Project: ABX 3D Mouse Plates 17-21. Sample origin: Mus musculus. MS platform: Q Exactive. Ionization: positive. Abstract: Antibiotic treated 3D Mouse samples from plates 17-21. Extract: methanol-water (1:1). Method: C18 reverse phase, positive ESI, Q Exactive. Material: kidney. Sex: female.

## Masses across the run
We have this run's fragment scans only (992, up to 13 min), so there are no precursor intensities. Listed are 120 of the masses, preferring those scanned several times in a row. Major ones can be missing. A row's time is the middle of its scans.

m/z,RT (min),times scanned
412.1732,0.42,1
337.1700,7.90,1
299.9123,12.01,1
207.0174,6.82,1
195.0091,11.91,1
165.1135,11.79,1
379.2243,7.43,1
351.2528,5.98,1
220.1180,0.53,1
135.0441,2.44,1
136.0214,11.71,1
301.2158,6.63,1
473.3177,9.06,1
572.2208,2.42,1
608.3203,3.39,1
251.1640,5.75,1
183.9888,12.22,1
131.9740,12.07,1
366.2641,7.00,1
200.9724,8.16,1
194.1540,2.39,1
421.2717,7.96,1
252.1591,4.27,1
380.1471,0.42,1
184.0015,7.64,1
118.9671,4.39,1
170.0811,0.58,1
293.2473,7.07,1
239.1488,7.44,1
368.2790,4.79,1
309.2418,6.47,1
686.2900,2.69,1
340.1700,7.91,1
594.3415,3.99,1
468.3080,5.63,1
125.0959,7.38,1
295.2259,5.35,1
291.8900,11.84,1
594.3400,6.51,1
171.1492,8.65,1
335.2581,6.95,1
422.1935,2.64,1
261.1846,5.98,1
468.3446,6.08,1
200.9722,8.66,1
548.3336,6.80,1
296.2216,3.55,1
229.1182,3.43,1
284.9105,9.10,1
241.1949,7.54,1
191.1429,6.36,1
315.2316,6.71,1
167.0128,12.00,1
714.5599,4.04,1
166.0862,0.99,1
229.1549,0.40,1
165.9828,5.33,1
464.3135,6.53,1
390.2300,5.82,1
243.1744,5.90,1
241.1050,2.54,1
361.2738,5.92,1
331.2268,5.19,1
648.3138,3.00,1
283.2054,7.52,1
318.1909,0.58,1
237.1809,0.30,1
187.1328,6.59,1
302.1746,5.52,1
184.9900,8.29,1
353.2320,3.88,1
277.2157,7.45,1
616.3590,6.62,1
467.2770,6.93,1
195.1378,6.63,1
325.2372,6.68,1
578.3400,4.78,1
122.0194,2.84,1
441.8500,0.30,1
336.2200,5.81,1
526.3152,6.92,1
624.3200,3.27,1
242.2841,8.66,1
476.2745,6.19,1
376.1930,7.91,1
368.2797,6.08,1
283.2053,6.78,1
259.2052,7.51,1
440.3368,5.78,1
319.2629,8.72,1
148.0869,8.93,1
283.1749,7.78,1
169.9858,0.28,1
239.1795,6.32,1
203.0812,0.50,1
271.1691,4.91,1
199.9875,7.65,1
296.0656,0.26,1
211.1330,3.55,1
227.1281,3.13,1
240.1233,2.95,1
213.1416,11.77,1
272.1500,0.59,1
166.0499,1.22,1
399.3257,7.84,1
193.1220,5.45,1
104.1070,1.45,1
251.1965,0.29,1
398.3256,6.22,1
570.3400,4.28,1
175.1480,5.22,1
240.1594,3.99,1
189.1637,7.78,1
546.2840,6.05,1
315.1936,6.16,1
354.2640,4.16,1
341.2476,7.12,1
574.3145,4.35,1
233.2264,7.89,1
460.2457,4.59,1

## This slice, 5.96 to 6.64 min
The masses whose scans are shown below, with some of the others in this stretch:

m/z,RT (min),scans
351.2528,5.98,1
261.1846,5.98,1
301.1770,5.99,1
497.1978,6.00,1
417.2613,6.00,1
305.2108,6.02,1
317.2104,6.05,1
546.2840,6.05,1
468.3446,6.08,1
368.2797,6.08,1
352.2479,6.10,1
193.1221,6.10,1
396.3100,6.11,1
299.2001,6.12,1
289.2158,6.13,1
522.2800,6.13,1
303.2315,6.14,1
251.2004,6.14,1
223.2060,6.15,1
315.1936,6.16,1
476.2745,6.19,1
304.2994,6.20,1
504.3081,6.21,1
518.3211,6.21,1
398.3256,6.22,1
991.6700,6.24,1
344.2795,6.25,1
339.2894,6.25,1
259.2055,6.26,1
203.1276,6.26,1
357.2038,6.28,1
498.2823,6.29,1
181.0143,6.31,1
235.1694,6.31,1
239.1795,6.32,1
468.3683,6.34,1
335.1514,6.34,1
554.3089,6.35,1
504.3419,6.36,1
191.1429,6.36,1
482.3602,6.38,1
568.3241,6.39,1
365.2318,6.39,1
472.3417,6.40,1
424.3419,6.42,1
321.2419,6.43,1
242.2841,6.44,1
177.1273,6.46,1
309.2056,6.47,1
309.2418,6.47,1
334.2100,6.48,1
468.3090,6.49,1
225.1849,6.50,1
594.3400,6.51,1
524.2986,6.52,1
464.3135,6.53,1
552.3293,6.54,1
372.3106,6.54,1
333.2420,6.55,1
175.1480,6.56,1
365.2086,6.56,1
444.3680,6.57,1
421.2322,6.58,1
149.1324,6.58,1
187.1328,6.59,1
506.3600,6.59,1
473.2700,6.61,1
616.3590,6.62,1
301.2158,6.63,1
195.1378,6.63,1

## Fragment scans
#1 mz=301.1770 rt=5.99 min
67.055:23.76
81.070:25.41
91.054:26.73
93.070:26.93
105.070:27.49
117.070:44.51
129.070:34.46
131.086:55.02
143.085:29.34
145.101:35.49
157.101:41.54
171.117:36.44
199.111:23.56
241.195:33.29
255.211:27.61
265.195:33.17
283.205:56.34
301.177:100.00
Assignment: Tentative composition C17H26NaO3+. Estimated probability 0.60.
Peaks: 301.177: precursor; 199.111: C14H15O+; 171.117: C13H15+; 157.101: C12H13+; 145.101: C11H13+; 143.085: C11H11+; 131.086: C10H11+; 129.070: C10H9+; 117.070: C9H9+; 105.070: C8H9+; 93.070: C7H9+; 91.054: C7H7+; 81.070: C6H9+; 67.055: C5H7+

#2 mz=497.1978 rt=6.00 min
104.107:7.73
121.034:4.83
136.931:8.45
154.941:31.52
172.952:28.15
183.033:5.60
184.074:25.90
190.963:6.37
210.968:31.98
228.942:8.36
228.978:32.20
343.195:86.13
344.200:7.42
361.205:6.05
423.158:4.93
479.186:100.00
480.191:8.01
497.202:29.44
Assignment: Neutral losses: H2O to 479.186. By mass alone: 104.107 C5H14NO+.

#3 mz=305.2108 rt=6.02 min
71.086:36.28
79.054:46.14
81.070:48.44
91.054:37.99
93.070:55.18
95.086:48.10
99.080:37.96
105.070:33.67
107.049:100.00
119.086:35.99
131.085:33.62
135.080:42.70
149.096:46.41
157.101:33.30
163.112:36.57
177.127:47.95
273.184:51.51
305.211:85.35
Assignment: Neutral losses: CH4O to 273.184. By mass alone: 163.112 C11H15O+, 157.101 C12H13+, 149.096 C10H13O+, 135.080 C9H11O+, 131.085 C10H11+, 119.086 C9H11+, 107.049 C7H7O+, 105.070 C8H9+, 99.080 C6H11O+, 95.086 C7H11+, 93.070 C7H9+, 91.054 C7H7+, 81.070 C6H9+, 79.054 C6H7+, 71.086 C5H11+. Often a marker: 91.054 (benzyl or tropylium); isomers are possible.

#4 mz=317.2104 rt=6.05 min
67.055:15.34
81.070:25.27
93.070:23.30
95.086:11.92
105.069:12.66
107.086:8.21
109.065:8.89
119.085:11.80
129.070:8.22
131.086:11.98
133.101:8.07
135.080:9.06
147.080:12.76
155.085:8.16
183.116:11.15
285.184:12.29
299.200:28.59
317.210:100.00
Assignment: Ion formula C20H29O3+; adduct and structure open. Estimated probability 1.00.
Peaks: 317.210: precursor; 299.200: C20H27O2+ loss of H2O; 285.184: C19H25O2+ loss of CH4O; 183.116: C14H15+; 155.085: C12H11+; 147.080: C10H11O+; 135.080: C9H11O+; 133.101: C10H13+; 131.086: C10H11+; 129.070: C10H9+; 119.085: C9H11+; 109.065: C7H9O+; 107.086: C8H11+; 105.069: C8H9+; 95.086: C7H11+; 93.070: C7H9+; 81.070: C6H9+; 67.055: C5H7+
Ranked candidates for C20H30O4 [M+H-H2O]+: Prostaglandin J2, CCCCCC(O)C=CC1C(=O)C=CC1CC=CCCCC(=O)O, p=0.27; not listed, p=0.73

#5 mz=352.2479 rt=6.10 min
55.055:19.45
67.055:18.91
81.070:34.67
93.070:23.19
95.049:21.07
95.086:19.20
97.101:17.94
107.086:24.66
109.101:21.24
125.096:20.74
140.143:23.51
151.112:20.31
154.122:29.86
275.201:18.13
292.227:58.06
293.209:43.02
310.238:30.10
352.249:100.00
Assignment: Ion formula C20H34NO4+; adduct and structure open. Estimated probability 0.99.
Peaks: 352.249: precursor; 310.238: C18H32NO3+ loss of C2H2O; 292.227: C18H30NO2+ loss of C2H4O2; 275.201: C18H27O2+ loss of C2H7NO2; 154.122: C9H16NO+; 151.112: C10H15O+; 140.143: C9H18N+; 125.096: C8H13O+; 109.101: C8H13+; 107.086: C8H11+; 97.101: C7H13+; 95.086: C7H11+; 95.049: C6H7O+; 93.070: C7H9+; 81.070: C6H9+; 67.055: C5H7+; 55.055: C4H7+

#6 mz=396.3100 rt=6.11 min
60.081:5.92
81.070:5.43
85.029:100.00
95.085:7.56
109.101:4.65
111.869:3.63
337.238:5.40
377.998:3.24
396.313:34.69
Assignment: acylcarnitine; CAR 16:2; C23H41NO4; [M+H]+.
Peaks: 396.313: precursor; 337.238: C20H33O4+ loss of C3H9N; 109.101: C8H13+; 95.085: C7H11+; 85.029: C4H5O2+; 81.070: C6H9+; 60.081: C3H10N+

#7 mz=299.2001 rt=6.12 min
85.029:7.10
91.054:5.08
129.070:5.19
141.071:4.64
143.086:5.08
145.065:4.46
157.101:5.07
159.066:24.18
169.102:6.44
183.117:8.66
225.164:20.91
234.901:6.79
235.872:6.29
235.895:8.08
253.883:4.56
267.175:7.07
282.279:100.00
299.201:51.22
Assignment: Tentative composition C20H27O2+. This scan alone may not settle the call. Some main peaks are unassigned, so the spectrum may be mixed.

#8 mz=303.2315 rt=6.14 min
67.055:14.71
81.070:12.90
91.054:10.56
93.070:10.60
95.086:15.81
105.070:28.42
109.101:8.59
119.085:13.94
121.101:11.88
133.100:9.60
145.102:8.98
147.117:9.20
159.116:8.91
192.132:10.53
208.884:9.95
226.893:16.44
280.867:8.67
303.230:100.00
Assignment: Ion formula C20H31O2+; adduct and structure open. Estimated probability 1.00.
Peaks: 303.230: precursor; 147.117: C11H15+; 145.102: C11H13+; 133.100: C10H13+; 121.101: C9H13+; 119.085: C9H11+; 109.101: C8H13+; 105.070: C8H9+; 95.086: C7H11+; 93.070: C7H9+; 91.054: C7H7+; 81.070: C6H9+; 67.055: C5H7+
Ranked candidates for C20H30O2 [M+H]+: Stenbolone, CC1=CC2(C)C(CCC3C2CCC2(C)C(O)CCC32)CC1=O, p=0.09; CC1=CC2(C)C(CCC3C4CCC(=O)C4(C)CCC32)CC1O, p=0.05; CC12CCC(=O)CC1CCC1C2CCC2(C)C1CCC21CO1, p=0.03; CC12CCC(=O)CC1CCC1C3CC=CC3(CCO)CCC12, p=0.03; not listed, p=0.80

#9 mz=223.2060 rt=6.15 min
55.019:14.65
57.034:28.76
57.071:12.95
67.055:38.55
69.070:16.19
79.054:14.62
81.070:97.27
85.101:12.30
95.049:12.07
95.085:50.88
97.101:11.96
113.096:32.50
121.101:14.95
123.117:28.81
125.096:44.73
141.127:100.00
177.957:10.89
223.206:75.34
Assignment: Ion C15H27O+, likely [M+H]+ of C15H26O; structure open. Estimated probability 0.96.
Peaks: 223.206: precursor; 141.127: C9H17O+ loss of C6H10; 125.096: C8H13O+ loss of C7H14; 123.117: C9H15+; 121.101: C9H13+; 113.096: C7H13O+; 97.101: C7H13+; 95.085: C7H11+; 95.049: C6H7O+; 85.101: C6H13+; 81.070: C6H9+; 79.054: C6H7+; 69.070: C5H9+; 67.055: C5H7+; 57.071: C4H9+; 57.034: C3H5O+; 55.019: C3H3O+

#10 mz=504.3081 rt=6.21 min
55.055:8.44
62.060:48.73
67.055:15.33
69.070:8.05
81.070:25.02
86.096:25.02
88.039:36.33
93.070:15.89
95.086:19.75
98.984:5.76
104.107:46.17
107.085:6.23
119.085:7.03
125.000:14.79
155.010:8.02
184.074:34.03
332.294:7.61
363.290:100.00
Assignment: Ion formula C25H47NO7P+; adduct and structure open. Estimated probability 1.00. Likely class: Glycerophospholipids.
Peaks: 363.290: C23H39O3+; 332.294: C22H38NO+; 184.074: C5H15NO4P+; 155.010: C3H8O5P+; 125.000: C2H6O4P+; 119.085: C9H11+; 107.085: C8H11+; 104.107: C5H14NO+; 98.984: H4O4P+; 95.086: C7H11+; 93.070: C7H9+; 88.039: C3H6NO2+; 86.096: C5H12N+; 81.070: C6H9+; 69.070: C5H9+; 67.055: C5H7+; 62.060: C2H8NO+; 55.055: C4H7+

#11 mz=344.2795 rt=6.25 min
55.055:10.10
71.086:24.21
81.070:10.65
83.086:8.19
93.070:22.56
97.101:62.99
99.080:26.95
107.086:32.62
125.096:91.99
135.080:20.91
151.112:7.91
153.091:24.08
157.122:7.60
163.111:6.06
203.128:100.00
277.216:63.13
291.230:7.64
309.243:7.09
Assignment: Ion formula C19H38NO4+; adduct and structure open. Estimated probability 0.97.
Peaks: 309.243: C19H33O3+ loss of H2O + NH3; 277.216: C18H29O2+; 203.128: C10H19O4+; 163.111: C11H15O+; 157.122: C9H17O2+; 153.091: C9H13O2+; 151.112: C10H15O+; 135.080: C9H11O+; 125.096: C8H13O+; 107.086: C8H11+; 99.080: C6H11O+; 97.101: C7H13+; 93.070: C7H9+; 83.086: C6H11+; 81.070: C6H9+; 71.086: C5H11+; 55.055: C4H7+

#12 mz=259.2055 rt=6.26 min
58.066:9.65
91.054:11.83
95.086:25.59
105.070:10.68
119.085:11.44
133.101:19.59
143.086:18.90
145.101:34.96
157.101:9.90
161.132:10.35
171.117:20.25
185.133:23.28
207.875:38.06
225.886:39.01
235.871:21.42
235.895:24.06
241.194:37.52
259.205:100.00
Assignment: Ion formula C18H27O+; adduct and structure open. Estimated probability 1.00.
Peaks: 259.205: precursor; 241.194: C18H25+ loss of H2O; 185.133: C14H17+ loss of C4H10O; 171.117: C13H15+ loss of C5H12O; 161.132: C12H17+ loss of C6H10O; 157.101: C12H13+; 145.101: C11H13+; 143.086: C11H11+; 133.101: C10H13+; 119.085: C9H11+; 105.070: C8H9+; 95.086: C7H11+; 91.054: C7H7+

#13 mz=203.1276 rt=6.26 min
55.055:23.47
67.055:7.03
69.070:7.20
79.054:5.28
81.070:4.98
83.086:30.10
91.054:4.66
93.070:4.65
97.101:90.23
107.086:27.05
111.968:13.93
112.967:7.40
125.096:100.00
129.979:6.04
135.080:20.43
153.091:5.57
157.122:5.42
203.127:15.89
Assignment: Ion formula C10H19O4+; adduct and structure open. Estimated probability 1.00.
Peaks: 203.127: precursor; 157.122: C9H17O2+ loss of CH2O2; 153.091: C9H13O2+; 135.080: C9H11O+; 125.096: C8H13O+ loss of C2H6O3; 107.086: C8H11+; 97.101: C7H13+; 93.070: C7H9+; 91.054: C7H7+; 83.086: C6H11+; 81.070: C6H9+; 79.054: C6H7+; 69.070: C5H9+; 67.055: C5H7+; 55.055: C4H7+

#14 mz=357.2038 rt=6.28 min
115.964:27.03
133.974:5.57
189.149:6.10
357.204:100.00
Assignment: Ion formula C20H30NaO4+; adduct and structure open. This scan alone may not settle the call.

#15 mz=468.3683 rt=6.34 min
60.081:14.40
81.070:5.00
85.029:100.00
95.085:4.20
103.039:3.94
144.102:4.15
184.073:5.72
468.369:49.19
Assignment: acylcarnitine; CAR 20:2;O; C27H49NO5; [M+H]+.
Peaks: 468.369: precursor; 144.102: C7H14NO2+; 95.085: C7H11+; 85.029: C4H5O2+; 81.070: C6H9+; 60.081: C3H10N+

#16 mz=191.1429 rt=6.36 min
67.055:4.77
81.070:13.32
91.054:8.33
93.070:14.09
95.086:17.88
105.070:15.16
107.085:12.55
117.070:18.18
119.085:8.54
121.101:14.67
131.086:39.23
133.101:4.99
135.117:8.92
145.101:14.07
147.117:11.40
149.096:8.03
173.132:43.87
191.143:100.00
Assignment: Ion formula C13H19O+; adduct and structure open. Estimated probability 1.00.
Peaks: 191.143: precursor; 173.132: C13H17+ loss of H2O; 149.096: C10H13O+ loss of C3H6; 147.117: C11H15+ loss of C2H4O; 145.101: C11H13+ loss of C2H6O; 135.117: C10H15+ loss of C3H4O; 133.101: C10H13+ loss of C3H6O; 131.086: C10H11+ loss of C3H8O; 121.101: C9H13+ loss of C4H6O; 119.085: C9H11+ loss of C4H8O; 117.070: C9H9+ loss of C4H10O; 107.085: C8H11+ loss of C5H8O; 105.070: C8H9+ loss of C5H10O; 95.086: C7H11+ loss of C6H8O; 93.070: C7H9+ loss of C6H10O; 91.054: C7H7+; 81.070: C6H9+; 67.055: C5H7+

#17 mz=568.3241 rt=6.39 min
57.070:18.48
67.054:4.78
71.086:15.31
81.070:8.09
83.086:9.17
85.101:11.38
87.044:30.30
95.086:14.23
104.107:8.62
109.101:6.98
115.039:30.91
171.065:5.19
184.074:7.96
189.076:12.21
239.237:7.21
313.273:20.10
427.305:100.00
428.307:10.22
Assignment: Ion formula C26H51NO10P+; adduct and structure open. Estimated probability 1.00.
Peaks: 427.305: C24H43O6+; 313.273: C19H37O3+; 239.237: C16H31O+; 189.076: C8H13O5+; 184.074: C5H15NO4P+; 171.065: C8H11O4+; 115.039: C5H7O3+; 109.101: C8H13+; 104.107: C5H14NO+; 95.086: C7H11+; 87.044: C4H7O2+; 85.101: C6H13+; 83.086: C6H11+; 81.070: C6H9+; 71.086: C5H11+; 67.054: C5H7+; 57.070: C4H9+

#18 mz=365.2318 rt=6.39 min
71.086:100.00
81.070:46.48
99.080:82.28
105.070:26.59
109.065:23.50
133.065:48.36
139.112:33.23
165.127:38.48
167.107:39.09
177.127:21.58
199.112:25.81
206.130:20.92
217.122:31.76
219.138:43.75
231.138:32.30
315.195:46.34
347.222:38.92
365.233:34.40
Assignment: Ion formula C21H33O5+; adduct and structure open. Estimated probability 0.99.
Peaks: 365.233: precursor; 347.222: C21H31O4+ loss of H2O; 315.195: C20H27O3+; 231.138: C15H19O2+; 219.138: C14H19O2+; 217.122: C14H17O2+; 206.130: C13H18O2+•; 199.112: C14H15O+; 177.127: C12H17O+; 167.107: C10H15O2+; 165.127: C11H17O+; 139.112: C9H15O+; 133.065: C9H9O+; 109.065: C7H9O+; 105.070: C8H9+; 99.080: C6H11O+; 81.070: C6H9+; 71.086: C5H11+

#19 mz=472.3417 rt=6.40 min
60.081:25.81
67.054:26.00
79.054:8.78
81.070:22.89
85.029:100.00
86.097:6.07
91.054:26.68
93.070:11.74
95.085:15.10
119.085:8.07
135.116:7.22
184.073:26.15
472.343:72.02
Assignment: Ion formula C29H46NO4+; adduct and structure open. Estimated probability 1.00. Likely class: Fatty Acyls.
Peaks: 472.343: precursor; 135.116: C10H15+; 119.085: C9H11+; 95.085: C7H11+; 93.070: C7H9+; 91.054: C7H7+; 86.097: C5H12N+; 85.029: C4H5O2+; 81.070: C6H9+; 79.054: C6H7+; 67.054: C5H7+; 60.081: C3H10N+

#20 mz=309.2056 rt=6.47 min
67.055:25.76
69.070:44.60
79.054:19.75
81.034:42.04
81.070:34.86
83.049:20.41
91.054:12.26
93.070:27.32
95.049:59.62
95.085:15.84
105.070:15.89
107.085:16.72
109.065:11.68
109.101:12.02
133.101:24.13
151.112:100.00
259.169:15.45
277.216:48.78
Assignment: Level 3: related to FA 18:3;O, with +O -H2 (+13.9793 Da). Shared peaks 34, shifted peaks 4. Formula C18H28O4, [M+H]+. Suggests CH2 oxidized to a carbonyl. The scaffold is a hypothesis.
Peaks: 151.112: C10H15O+; 133.101: C10H13+; 109.101: C8H13+; 109.065: C7H9O+; 107.085: C8H11+; 105.070: C8H9+; 95.085: C7H11+; 95.049: C6H7O+; 93.070: C7H9+; 91.054: C7H7+; 83.049: C5H7O+; 81.070: C6H9+; 81.034: C5H5O+; 79.054: C6H7+; 69.070: C5H9+; 67.055: C5H7+

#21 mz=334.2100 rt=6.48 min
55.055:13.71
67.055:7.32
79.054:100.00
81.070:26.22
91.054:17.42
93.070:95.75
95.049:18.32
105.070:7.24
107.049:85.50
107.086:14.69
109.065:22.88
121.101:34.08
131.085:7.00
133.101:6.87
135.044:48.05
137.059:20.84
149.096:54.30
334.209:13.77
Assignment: By mass alone: 149.096 C10H13O+, 133.101 C10H13+, 131.085 C10H11+, 121.101 C9H13+, 109.065 C7H9O+, 107.086 C8H11+, 107.049 C7H7O+, 105.070 C8H9+, 95.049 C6H7O+, 93.070 C7H9+, 91.054 C7H7+, 81.070 C6H9+, 79.054 C6H7+, 67.055 C5H7+, 55.055 C4H7+. Often a marker: 91.054 (benzyl or tropylium); isomers are possible.

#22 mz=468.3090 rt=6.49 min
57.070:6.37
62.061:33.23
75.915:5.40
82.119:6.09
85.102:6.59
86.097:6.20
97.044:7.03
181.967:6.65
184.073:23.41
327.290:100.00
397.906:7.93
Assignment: Ion formula C22H47NO7P+; adduct and structure open. Estimated probability 1.00. Likely class: Glycerophospholipids.
Peaks: 327.290: C20H39O3+; 184.073: C5H15NO4P+; 86.097: C5H12N+; 85.102: C6H13+; 62.061: C2H8NO+; 57.070: C4H9+

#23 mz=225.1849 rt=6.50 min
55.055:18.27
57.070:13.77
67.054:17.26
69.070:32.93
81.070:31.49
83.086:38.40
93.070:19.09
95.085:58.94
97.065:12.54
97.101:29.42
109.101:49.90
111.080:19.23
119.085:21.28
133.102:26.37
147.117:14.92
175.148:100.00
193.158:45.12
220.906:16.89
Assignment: Ion formula C14H25O2+; adduct and structure open. Estimated probability 0.98. Likely class: Fatty Acyls.
Peaks: 193.158: C13H21O+ loss of CH4O; 175.148: C13H19+; 147.117: C11H15+; 119.085: C9H11+; 111.080: C7H11O+; 109.101: C8H13+; 97.101: C7H13+; 97.065: C6H9O+; 95.085: C7H11+; 93.070: C7H9+; 83.086: C6H11+; 81.070: C6H9+; 69.070: C5H9+; 67.054: C5H7+; 57.070: C4H9+; 55.055: C4H7+

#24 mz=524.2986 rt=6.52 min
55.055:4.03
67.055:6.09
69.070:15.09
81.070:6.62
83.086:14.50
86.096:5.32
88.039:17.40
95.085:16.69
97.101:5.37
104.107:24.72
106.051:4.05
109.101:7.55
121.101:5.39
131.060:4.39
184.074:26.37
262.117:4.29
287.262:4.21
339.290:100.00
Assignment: Lipid LPS 18:1 (C24H46NO9P, [M+H]+); chains and positions are not fixed. Estimated probability 0.91.
Peaks: 339.290: C21H39O3+; 184.074: C5H15NO4P+; 121.101: C9H13+; 109.101: C8H13+; 106.051: C3H8NO3+; 104.107: C5H14NO+; 97.101: C7H13+; 95.085: C7H11+; 88.039: C3H6NO2+; 86.096: C5H12N+; 83.086: C6H11+; 81.070: C6H9+; 69.070: C5H9+; 67.055: C5H7+; 55.055: C4H7+

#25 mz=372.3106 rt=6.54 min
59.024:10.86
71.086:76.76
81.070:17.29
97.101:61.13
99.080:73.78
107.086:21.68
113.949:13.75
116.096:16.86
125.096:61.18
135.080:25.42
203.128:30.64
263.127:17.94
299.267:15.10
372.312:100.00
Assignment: Ion formula C21H42NO4+; adduct and structure open. Estimated probability 0.97. Likely class: Fatty Acyls.
Peaks: 372.312: precursor; 203.128: C10H19O4+; 135.080: C9H11O+; 125.096: C8H13O+; 107.086: C8H11+; 99.080: C6H11O+; 97.101: C7H13+; 81.070: C6H9+; 71.086: C5H11+

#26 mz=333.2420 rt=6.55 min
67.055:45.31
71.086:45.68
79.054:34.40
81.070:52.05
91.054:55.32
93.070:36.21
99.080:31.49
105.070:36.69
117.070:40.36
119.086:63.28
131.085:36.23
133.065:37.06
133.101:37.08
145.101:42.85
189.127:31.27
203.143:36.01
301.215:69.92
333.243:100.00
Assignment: Ion formula C21H33O3+; adduct and structure open. Estimated probability 1.00.
Peaks: 333.243: precursor; 301.215: C20H29O2+ loss of CH4O; 203.143: C14H19O+; 189.127: C13H17O+; 145.101: C11H13+; 133.101: C10H13+; 133.065: C9H9O+; 131.085: C10H11+; 119.086: C9H11+; 117.070: C9H9+; 105.070: C8H9+; 99.080: C6H11O+; 93.070: C7H9+; 91.054: C7H7+; 81.070: C6H9+; 79.054: C6H7+; 71.086: C5H11+; 67.055: C5H7+

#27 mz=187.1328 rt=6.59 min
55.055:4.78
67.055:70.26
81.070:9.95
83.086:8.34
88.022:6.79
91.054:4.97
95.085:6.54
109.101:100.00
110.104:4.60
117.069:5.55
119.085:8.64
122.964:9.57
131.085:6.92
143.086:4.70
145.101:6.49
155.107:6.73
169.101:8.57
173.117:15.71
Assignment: Ion C10H19O3+, likely [M+H]+ of C10H18O3; structure open. Estimated probability 0.97.
Peaks: 173.117: C9H17O3+ loss of CH2; 155.107: C9H15O2+ loss of CH4O; 119.085: C9H11+; 117.069: C9H9+; 109.101: C8H13+ loss of C2H6O3; 95.085: C7H11+ loss of C3H8O3; 91.054: C7H7+; 83.086: C6H11+; 81.070: C6H9+; 67.055: C5H7+; 55.055: C4H7+
Ranked candidates for C10H18O3 [M+H]+: Methyl 9-oxononanoate, COC(=O)CCCCCCCC=O, p=0.18; not listed, p=0.82

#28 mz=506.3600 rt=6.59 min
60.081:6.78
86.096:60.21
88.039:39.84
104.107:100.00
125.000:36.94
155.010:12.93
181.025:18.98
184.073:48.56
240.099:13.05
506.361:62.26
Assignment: Ion C26H53NO6P+, likely [M+H]+ of C26H52NO6P; structure open. Estimated probability 0.92.
Peaks: 506.361: precursor; 240.099: C8H19NO5P+; 184.073: C5H15NO4P+; 181.025: C5H10O5P+; 155.010: C3H8O5P+; 125.000: C2H6O4P+; 104.107: C5H14NO+; 88.039: C3H6NO2+; 86.096: C5H12N+; 60.081: C3H10N+

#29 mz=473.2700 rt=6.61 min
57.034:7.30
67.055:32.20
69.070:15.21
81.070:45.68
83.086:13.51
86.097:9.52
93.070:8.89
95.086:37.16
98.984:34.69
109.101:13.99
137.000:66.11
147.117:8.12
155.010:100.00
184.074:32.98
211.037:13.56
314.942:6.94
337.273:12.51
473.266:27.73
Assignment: By mass alone: 147.117 C11H15+, 109.101 C8H13+, 95.086 C7H11+, 93.070 C7H9+, 86.097 C5H12N+, 83.086 C6H11+, 81.070 C6H9+, 69.070 C5H9+, 67.055 C5H7+, 57.034 C3H5O+.

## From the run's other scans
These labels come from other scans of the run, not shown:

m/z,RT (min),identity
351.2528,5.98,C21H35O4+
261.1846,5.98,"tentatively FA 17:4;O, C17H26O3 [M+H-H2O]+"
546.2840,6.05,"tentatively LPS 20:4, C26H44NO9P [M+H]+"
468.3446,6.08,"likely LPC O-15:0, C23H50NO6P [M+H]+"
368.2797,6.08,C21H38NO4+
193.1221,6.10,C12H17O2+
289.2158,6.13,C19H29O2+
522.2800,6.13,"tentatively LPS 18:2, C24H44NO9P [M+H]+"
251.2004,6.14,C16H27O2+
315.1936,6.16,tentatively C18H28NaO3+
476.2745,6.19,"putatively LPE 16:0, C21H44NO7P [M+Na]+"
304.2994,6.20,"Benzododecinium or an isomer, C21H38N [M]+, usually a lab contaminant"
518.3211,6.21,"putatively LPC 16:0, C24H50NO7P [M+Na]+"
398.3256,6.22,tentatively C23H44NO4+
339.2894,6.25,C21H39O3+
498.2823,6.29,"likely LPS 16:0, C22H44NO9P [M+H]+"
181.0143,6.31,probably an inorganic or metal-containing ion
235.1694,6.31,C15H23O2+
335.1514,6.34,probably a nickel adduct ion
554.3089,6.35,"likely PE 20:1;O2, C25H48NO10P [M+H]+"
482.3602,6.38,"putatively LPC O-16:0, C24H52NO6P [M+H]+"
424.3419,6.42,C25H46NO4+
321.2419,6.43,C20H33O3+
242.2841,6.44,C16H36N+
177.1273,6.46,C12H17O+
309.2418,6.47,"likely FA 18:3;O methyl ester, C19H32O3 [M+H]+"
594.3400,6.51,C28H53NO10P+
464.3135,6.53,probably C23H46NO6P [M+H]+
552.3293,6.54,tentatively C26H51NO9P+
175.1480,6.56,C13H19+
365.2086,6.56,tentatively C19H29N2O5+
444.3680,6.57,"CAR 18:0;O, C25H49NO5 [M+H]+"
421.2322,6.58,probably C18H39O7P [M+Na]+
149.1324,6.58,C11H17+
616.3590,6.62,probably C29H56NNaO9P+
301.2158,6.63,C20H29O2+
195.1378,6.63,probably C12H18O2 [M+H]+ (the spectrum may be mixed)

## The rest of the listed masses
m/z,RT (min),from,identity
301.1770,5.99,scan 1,tentatively C17H26NaO3+
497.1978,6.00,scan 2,no label
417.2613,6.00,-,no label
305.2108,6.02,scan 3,no label
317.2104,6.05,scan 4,C20H29O3+
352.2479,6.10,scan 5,C20H34NO4+
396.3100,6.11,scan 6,"CAR 16:2, C23H41NO4 [M+H]+"
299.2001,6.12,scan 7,tentatively C20H27O2+ (the spectrum may be mixed)
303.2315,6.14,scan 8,C20H31O2+
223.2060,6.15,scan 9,probably C15H26O [M+H]+
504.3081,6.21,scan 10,C25H47NO7P+
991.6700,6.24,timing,probably [2M+H]+ of the molecule that gives 518.3211 (putatively LPC 16:0)
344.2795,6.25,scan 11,C19H38NO4+
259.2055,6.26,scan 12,C18H27O+
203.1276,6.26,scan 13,C10H19O4+
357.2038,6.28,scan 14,probably C20H30NaO4+
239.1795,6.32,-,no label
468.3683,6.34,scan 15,"CAR 20:2;O, C27H49NO5 [M+H]+"
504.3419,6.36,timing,probably [M+Na]+ of the molecule that gives 482.3602 (putatively LPC O-16:0)
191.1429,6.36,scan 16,C13H19O+
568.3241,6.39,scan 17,C26H51NO10P+
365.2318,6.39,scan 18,C21H33O5+
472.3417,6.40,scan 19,C29H46NO4+
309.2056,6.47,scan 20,probably C18H28O4 [M+H]+
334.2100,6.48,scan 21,no label
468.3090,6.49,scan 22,C22H47NO7P+
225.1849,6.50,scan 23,C14H25O2+
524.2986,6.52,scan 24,"LPS 18:1, C24H46NO9P [M+H]+"
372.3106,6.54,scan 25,C21H42NO4+
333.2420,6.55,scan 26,C21H33O3+
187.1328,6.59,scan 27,probably C10H18O3 [M+H]+
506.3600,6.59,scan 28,probably C26H52NO6P [M+H]+
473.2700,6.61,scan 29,no label

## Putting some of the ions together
- At 6.21 min, 2 masses probably come from one molecule, putatively LPC 16:0 (C24H50NO7P): 518.3211 [M+Na]+ and 991.6700 [2M+H]+.
- At 6.38 min, 2 masses probably come from one molecule, putatively LPC O-16:0 (C24H52NO6P): 482.3602 [M+H]+ and 504.3419 [M+Na]+.